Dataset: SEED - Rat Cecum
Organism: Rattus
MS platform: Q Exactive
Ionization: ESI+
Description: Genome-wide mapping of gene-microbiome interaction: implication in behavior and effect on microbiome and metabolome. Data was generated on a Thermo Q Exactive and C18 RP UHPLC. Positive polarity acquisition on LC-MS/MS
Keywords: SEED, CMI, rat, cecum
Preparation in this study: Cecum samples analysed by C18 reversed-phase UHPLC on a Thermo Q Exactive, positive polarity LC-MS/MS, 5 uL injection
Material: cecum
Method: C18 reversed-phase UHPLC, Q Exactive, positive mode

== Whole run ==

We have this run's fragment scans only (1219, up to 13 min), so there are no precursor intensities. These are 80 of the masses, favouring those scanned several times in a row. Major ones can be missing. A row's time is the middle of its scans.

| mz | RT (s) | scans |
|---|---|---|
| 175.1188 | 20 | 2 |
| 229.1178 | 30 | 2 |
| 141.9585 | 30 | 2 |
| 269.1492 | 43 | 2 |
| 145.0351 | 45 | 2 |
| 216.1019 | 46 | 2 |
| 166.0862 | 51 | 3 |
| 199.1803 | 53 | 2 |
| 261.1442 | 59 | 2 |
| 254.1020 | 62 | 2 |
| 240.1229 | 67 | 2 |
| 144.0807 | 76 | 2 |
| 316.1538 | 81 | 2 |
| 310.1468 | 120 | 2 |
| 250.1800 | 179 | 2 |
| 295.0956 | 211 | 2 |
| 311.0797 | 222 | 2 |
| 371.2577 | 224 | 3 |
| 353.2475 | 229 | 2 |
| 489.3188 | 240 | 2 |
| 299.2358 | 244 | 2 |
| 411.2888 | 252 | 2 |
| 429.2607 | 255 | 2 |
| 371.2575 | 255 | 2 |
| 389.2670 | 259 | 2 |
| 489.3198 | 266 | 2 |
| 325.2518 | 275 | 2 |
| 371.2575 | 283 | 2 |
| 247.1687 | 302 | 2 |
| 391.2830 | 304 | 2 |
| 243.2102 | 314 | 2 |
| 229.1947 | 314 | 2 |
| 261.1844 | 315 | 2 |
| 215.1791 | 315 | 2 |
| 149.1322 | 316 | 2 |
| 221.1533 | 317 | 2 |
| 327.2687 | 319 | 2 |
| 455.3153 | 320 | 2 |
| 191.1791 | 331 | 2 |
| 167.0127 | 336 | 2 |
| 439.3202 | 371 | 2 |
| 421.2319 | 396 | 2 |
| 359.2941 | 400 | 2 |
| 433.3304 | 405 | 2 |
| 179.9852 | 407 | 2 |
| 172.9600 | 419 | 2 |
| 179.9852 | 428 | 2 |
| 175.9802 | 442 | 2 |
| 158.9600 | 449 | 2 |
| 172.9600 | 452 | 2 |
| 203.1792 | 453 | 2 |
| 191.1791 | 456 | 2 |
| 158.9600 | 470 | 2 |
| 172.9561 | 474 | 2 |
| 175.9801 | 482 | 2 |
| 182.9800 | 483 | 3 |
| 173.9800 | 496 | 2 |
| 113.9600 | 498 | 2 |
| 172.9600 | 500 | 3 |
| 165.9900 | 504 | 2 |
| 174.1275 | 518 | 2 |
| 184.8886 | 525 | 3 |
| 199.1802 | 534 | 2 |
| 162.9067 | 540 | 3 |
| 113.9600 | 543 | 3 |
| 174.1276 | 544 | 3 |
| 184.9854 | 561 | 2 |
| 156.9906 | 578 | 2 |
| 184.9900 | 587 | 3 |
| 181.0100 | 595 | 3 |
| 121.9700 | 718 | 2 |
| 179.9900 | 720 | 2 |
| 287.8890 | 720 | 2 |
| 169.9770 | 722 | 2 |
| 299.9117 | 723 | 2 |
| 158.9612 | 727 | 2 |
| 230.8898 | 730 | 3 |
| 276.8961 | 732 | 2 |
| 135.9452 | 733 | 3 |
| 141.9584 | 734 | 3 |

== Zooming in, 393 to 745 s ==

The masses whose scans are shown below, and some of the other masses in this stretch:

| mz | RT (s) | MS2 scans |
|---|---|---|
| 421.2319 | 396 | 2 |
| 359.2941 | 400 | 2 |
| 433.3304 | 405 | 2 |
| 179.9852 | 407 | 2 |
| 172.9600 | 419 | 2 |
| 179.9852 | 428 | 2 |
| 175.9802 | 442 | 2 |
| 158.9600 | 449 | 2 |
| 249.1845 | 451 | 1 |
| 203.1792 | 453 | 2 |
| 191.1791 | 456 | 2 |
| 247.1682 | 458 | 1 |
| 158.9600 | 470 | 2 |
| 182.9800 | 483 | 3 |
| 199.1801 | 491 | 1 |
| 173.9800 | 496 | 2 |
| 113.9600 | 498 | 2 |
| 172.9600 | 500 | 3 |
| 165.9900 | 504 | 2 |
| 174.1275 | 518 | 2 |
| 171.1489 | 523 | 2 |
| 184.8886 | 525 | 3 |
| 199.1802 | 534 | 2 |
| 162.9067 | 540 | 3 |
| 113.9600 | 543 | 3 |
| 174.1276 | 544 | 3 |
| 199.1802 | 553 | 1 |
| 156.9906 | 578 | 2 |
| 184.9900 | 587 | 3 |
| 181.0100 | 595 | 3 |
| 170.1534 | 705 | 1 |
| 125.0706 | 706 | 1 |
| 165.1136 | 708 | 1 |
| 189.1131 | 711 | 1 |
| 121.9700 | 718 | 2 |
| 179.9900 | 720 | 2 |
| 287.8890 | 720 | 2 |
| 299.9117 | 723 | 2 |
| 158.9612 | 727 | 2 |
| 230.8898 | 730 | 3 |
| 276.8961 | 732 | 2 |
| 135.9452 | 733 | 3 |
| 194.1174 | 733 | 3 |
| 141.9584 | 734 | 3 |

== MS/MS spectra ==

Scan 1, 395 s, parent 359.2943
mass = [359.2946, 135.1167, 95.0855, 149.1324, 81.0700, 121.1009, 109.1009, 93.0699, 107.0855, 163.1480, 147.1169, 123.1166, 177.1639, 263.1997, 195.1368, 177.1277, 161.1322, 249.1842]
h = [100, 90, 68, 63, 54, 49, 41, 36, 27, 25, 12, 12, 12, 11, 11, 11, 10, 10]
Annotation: [M+H-H2O]+ of Lithocholic acid (C24H40O3); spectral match. CC(CCC(=O)O)C1CCC2C3CCC4CC(O)CCC4(C)C3CCC12C. Compound class: Steroids and steroid derivatives.
Assigned peaks: 359.2946 = C24H39O2+ precursor; 263.1997 = C17H27O2+ (C7H12 lost); 249.1842 = C16H25O2+ (C8H14 lost); 195.1368 = C12H19O2+ (C12H20 lost); 177.1639 = C13H21+ (C11H18O2 lost); 177.1277 = C12H17O+ (C12H22O lost); 163.1480 = C12H19+ (C12H20O2 lost); 161.1322 = C12H17+ (C12H22O2 lost); 149.1324 = C11H17+; 147.1169 = C11H15+; 135.1167 = C10H15+; 123.1166 = C9H15+; 121.1009 = C9H13+; 109.1009 = C8H13+; 107.0855 = C8H11+; 95.0855 = C7H11+; 93.0699 = C7H9+; 81.0700 = C6H9+

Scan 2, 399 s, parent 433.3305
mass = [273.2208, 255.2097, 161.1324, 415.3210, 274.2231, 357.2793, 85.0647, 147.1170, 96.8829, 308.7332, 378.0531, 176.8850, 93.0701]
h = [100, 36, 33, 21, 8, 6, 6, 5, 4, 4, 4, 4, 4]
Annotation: The ion is C27H45O4+.
Assigned peaks: 415.3210 = C27H43O3+ (H2O lost); 357.2793 = C24H37O2+ (C3H8O2 lost); 273.2208 = C19H29O+ (C8H16O3 lost); 255.2097 = C19H27+ (C8H18O4 lost); 161.1324 = C12H17+; 147.1170 = C11H15+; 85.0647 = C5H9O+

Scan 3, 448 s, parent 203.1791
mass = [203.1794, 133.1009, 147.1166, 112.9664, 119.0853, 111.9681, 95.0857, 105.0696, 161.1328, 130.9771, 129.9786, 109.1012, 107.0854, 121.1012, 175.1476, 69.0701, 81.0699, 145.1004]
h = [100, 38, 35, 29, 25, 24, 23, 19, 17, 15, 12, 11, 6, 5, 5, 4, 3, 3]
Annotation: The ion is C15H23+.
Assigned peaks: 203.1794 = C15H23+ precursor; 175.1476 = C13H19+ (C2H4 lost); 161.1328 = C12H17+ (C3H6 lost); 147.1166 = C11H15+ (C4H8 lost); 145.1004 = C11H13+ (C4H10 lost); 133.1009 = C10H13+ (C5H10 lost); 121.1012 = C9H13+ (C6H10 lost); 119.0853 = C9H11+ (C6H12 lost); 109.1012 = C8H13+ (C7H10 lost); 107.0854 = C8H11+ (C7H12 lost); 105.0696 = C8H9+ (C7H14 lost); 95.0857 = C7H11+ (C8H12 lost); 81.0699 = C6H9+ (C9H14 lost); 69.0701 = C5H9+ (C10H14 lost)

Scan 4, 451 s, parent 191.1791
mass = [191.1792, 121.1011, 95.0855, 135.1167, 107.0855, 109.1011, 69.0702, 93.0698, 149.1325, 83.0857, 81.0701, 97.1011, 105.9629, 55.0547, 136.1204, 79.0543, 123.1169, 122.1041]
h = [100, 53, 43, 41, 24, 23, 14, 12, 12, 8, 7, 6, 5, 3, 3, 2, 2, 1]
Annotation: The ion is C14H23+.
Assigned peaks: 191.1792 = C14H23+ precursor; 149.1325 = C11H17+ (C3H6 lost); 135.1167 = C10H15+ (C4H8 lost); 121.1011 = C9H13+ (C5H10 lost); 109.1011 = C8H13+ (C6H10 lost); 107.0855 = C8H11+ (C6H12 lost); 97.1011 = C7H13+ (C7H10 lost); 95.0855 = C7H11+ (C7H12 lost); 93.0698 = C7H9+ (C7H14 lost); 83.0857 = C6H11+ (C8H12 lost); 81.0701 = C6H9+ (C8H14 lost); 69.0702 = C5H9+ (C9H14 lost); 55.0547 = C4H7+ (C10H16 lost)

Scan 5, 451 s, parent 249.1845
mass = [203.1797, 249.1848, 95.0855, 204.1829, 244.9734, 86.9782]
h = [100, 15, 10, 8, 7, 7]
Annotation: The ion is C16H25O2+.
Assigned peaks: 249.1848 = C16H25O2+ precursor; 203.1797 = C15H23+ (CH2O2 lost); 95.0855 = C7H11+ (C9H14O2 lost)

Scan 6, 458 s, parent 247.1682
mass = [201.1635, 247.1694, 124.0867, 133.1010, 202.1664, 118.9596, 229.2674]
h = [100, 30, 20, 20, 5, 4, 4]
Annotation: Likely formula C16H22O2 ([M+H]+, ion C16H23O2+).
Assigned peaks: 247.1694 = C16H23O2+ precursor; 201.1635 = C15H21+ (CH2O2 lost); 133.1010 = C10H13+ (C6H10O2 lost)
Candidates for C16H22O2 [M+H]+, with the chance of each: 2-[4-[(1R,2R)-2-methylcyclohexyl]phenyl]propanoic acid, CC(C(=O)O)c1ccc(C2CCCCC2C)cc1, p=12%; not listed, p=88%

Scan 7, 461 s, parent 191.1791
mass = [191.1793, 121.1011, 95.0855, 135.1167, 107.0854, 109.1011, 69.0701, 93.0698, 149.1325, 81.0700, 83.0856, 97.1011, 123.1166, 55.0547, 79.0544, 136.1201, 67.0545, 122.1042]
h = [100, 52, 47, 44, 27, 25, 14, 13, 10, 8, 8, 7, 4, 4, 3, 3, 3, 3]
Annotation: The ion is C14H23+.
Assigned peaks: 191.1793 = C14H23+ precursor; 149.1325 = C11H17+ (C3H6 lost); 135.1167 = C10H15+ (C4H8 lost); 123.1166 = C9H15+ (C5H8 lost); 121.1011 = C9H13+ (C5H10 lost); 109.1011 = C8H13+ (C6H10 lost); 107.0854 = C8H11+ (C6H12 lost); 97.1011 = C7H13+ (C7H10 lost); 95.0855 = C7H11+ (C7H12 lost); 93.0698 = C7H9+ (C7H14 lost); 83.0856 = C6H11+ (C8H12 lost); 81.0700 = C6H9+ (C8H14 lost); 79.0544 = C6H7+ (C8H16 lost); 69.0701 = C5H9+ (C9H14 lost); 67.0545 = C5H7+ (C9H16 lost); 55.0547 = C4H7+ (C10H16 lost)

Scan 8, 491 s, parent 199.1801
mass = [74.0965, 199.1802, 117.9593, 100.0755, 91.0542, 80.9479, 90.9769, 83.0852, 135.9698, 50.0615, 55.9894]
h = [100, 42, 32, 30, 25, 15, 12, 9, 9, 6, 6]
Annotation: Likely formula C11H22N2O ([M+H]+, ion C11H23N2O+). Class: Organic carbonic acids and derivatives.
Assigned peaks: 199.1802 = C11H23N2O+ precursor; 100.0755 = C5H10NO+ (C6H13N lost); 91.0542 = C7H7+; 83.0852 = C6H11+ (C5H12N2O lost); 74.0965 = C4H12N+ (C7H11NO lost)
Candidates for C11H22N2O [M+H]+, with the chance of each: 3-cyclohexyl-1,1-diethylurea, CCN(CC)C(=O)NC1CCCCC1, p=27%; not listed, p=73%

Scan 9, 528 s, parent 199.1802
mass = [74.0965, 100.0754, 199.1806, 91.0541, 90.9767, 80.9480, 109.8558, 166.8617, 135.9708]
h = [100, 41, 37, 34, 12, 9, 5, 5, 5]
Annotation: Likely formula C11H22N2O ([M+H]+, ion C11H23N2O+). Class: Organic carbonic acids and derivatives.
Assigned peaks: 199.1806 = C11H23N2O+ precursor; 100.0754 = C5H10NO+ (C6H13N lost); 91.0541 = C7H7+; 74.0965 = C4H12N+ (C7H11NO lost)
Candidates for C11H22N2O [M+H]+, with the chance of each: 3-cyclohexyl-1,1-diethylurea, CCN(CC)C(=O)NC1CCCCC1, p=27%; not listed, p=73%

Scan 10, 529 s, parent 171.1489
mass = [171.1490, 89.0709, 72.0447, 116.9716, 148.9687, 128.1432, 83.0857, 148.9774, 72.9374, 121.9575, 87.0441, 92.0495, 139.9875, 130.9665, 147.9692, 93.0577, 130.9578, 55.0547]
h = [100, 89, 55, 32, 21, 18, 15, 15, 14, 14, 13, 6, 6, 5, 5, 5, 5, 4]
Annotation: Likely formula C9H18N2O ([M+H]+, ion C9H19N2O+).
Assigned peaks: 171.1490 = C9H19N2O+ precursor; 128.1432 = C8H18N+ (HNCO lost); 92.0495 = C6H6N+; 89.0709 = C3H9N2O+ (C6H10 lost); 83.0857 = C6H11+ (C3H8N2O lost); 72.0447 = C3H6NO+ (C6H13N lost); 55.0547 = C4H7+ (C5H12N2O lost)
Candidates for C9H18N2O [M+H]+, with the chance of each: 3-Cyclohexyl-1,1-dimethylurea, CN(C)C(=O)NC1CCCCC1, p=31%; not listed, p=69%

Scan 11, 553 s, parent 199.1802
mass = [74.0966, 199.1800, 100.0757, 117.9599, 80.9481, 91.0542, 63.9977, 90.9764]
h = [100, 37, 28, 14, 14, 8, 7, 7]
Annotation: Likely formula C11H22N2O ([M+H]+, ion C11H23N2O+). Class: Organic carbonic acids and derivatives.
Assigned peaks: 199.1800 = C11H23N2O+ precursor; 100.0757 = C5H10NO+ (C6H13N lost); 91.0542 = C7H7+; 74.0966 = C4H12N+ (C7H11NO lost)
Candidates for C11H22N2O [M+H]+, with the chance of each: 3-cyclohexyl-1,1-diethylurea, CCN(CC)C(=O)NC1CCCCC1, p=27%; not listed, p=73%

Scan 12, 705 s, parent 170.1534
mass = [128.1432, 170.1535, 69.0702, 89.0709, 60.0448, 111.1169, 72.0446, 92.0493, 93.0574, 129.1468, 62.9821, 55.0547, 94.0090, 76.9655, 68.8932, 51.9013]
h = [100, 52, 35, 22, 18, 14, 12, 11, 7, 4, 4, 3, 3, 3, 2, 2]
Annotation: The ion is C10H20NO+.
Assigned peaks: 170.1535 = C10H20NO+ precursor; 128.1432 = C8H18N+ (C2H2O lost); 111.1169 = C8H15+ (C2H5NO lost); 72.0446 = C3H6NO+ (C7H14 lost); 69.0702 = C5H9+ (C5H11NO lost); 60.0448 = C2H6NO+ (C8H14 lost)

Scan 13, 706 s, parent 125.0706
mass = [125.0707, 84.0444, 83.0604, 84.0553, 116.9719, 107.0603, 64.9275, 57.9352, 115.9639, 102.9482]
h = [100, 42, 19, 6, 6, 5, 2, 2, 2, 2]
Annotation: The ion is C6H9N2O+.
Assigned peaks: 125.0707 = C6H9N2O+ precursor; 107.0603 = C6H7N2+ (H2O lost); 84.0444 = C4H6NO+ (C2H3N lost); 83.0604 = C4H7N2+ (C2H2O lost)

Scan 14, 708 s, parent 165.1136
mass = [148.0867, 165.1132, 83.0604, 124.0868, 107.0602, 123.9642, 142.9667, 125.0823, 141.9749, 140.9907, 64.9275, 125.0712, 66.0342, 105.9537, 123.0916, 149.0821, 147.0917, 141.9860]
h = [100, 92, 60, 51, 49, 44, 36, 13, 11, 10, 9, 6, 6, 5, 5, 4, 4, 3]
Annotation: The ion is C8H13N4+.
Assigned peaks: 165.1132 = C8H13N4+ precursor; 148.0867 = C8H10N3+ (NH3 lost); 125.0823 = C5H9N4+ (C3H4 lost); 124.0868 = C6H10N3+ (C2H3N lost); 123.0916 = C7H11N2+ (CH2N2 lost); 107.0602 = C6H7N2+ (C2H6N2 lost); 83.0604 = C4H7N2+ (C4H6N2 lost); 66.0342 = C4H4N+ (C4H9N3 lost)

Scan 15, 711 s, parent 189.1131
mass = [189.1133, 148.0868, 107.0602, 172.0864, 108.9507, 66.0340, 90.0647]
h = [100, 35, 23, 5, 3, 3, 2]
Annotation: The ion is C10H13N4+.
Assigned peaks: 189.1133 = C10H13N4+ precursor; 172.0864 = C10H10N3+ (NH3 lost); 148.0868 = C8H10N3+ (C2H3N lost); 107.0602 = C6H7N2+ (C4H6N2 lost); 66.0340 = C4H4N+ (C6H9N3 lost)

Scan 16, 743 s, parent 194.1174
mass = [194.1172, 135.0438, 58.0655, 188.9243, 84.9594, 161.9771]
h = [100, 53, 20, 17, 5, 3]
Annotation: Likely formula C11H15NO2 ([M+H]+, ion C11H16NO2+).
Assigned peaks: 194.1172 = C11H16NO2+ precursor; 135.0438 = C8H7O2+ (C3H9N lost); 58.0655 = C3H8N+ (C8H8O2 lost)
Candidates for C11H15NO2 [M+H]+, with the chance of each: 1,3-Benzodioxolylbutanamine, CCC(N)Cc1ccc2c(c1)OCO2, p=10%; 3-[[ethyl(methyl)amino]methyl]benzoic acid, CCN(C)Cc1cccc(C(=O)O)c1, p=3%; CNC(C)Cc1cccc(C(=O)O)c1 (in silico), p=3%; not listed, p=84%

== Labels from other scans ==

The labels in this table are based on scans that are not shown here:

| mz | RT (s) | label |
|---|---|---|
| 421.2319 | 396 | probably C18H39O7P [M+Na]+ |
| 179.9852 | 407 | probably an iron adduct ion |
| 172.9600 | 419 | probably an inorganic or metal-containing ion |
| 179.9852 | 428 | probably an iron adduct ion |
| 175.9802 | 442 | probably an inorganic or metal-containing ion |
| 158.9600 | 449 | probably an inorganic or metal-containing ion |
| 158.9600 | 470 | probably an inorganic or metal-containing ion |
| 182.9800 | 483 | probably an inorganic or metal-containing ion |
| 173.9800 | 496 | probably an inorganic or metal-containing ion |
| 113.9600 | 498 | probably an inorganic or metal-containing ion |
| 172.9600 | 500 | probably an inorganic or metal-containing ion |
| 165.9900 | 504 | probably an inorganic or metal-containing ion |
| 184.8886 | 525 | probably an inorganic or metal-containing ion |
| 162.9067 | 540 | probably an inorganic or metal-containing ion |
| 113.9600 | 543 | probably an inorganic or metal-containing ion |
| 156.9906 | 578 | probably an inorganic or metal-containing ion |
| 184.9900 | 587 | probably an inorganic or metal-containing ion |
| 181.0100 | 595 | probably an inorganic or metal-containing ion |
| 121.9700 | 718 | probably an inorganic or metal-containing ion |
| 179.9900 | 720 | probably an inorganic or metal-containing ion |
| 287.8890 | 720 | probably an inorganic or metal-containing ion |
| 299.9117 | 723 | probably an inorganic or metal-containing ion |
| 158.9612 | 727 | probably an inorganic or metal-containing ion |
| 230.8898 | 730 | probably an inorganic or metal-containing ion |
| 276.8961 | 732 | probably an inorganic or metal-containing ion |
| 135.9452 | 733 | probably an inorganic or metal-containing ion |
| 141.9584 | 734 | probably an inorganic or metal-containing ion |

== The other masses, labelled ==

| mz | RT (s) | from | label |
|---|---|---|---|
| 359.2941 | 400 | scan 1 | putatively Lithocholic acid, C24H40O3 [M+H-H2O]+ |
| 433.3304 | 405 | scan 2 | C27H45O4+ |
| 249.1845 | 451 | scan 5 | C16H25O2+ |
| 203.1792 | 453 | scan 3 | C15H23+ |
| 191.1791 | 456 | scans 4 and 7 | C14H23+ |
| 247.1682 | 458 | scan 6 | probably C16H22O2 [M+H]+ |
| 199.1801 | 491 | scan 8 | probably C11H22N2O [M+H]+ |
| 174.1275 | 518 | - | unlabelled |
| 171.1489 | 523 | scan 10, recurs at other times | probably C9H18N2O [M+H]+ (perhaps background, or a peak's tail) |
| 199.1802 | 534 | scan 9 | probably C11H22N2O [M+H]+ |
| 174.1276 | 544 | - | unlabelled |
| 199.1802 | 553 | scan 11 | probably C11H22N2O [M+H]+ |
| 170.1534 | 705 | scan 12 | C10H20NO+ |
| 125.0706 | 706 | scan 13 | C6H9N2O+ |
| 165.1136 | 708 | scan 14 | C8H13N4+ |
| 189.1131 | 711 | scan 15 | C10H13N4+ |
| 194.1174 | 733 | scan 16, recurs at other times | probably C11H15NO2 [M+H]+ (perhaps background, or a peak's tail) |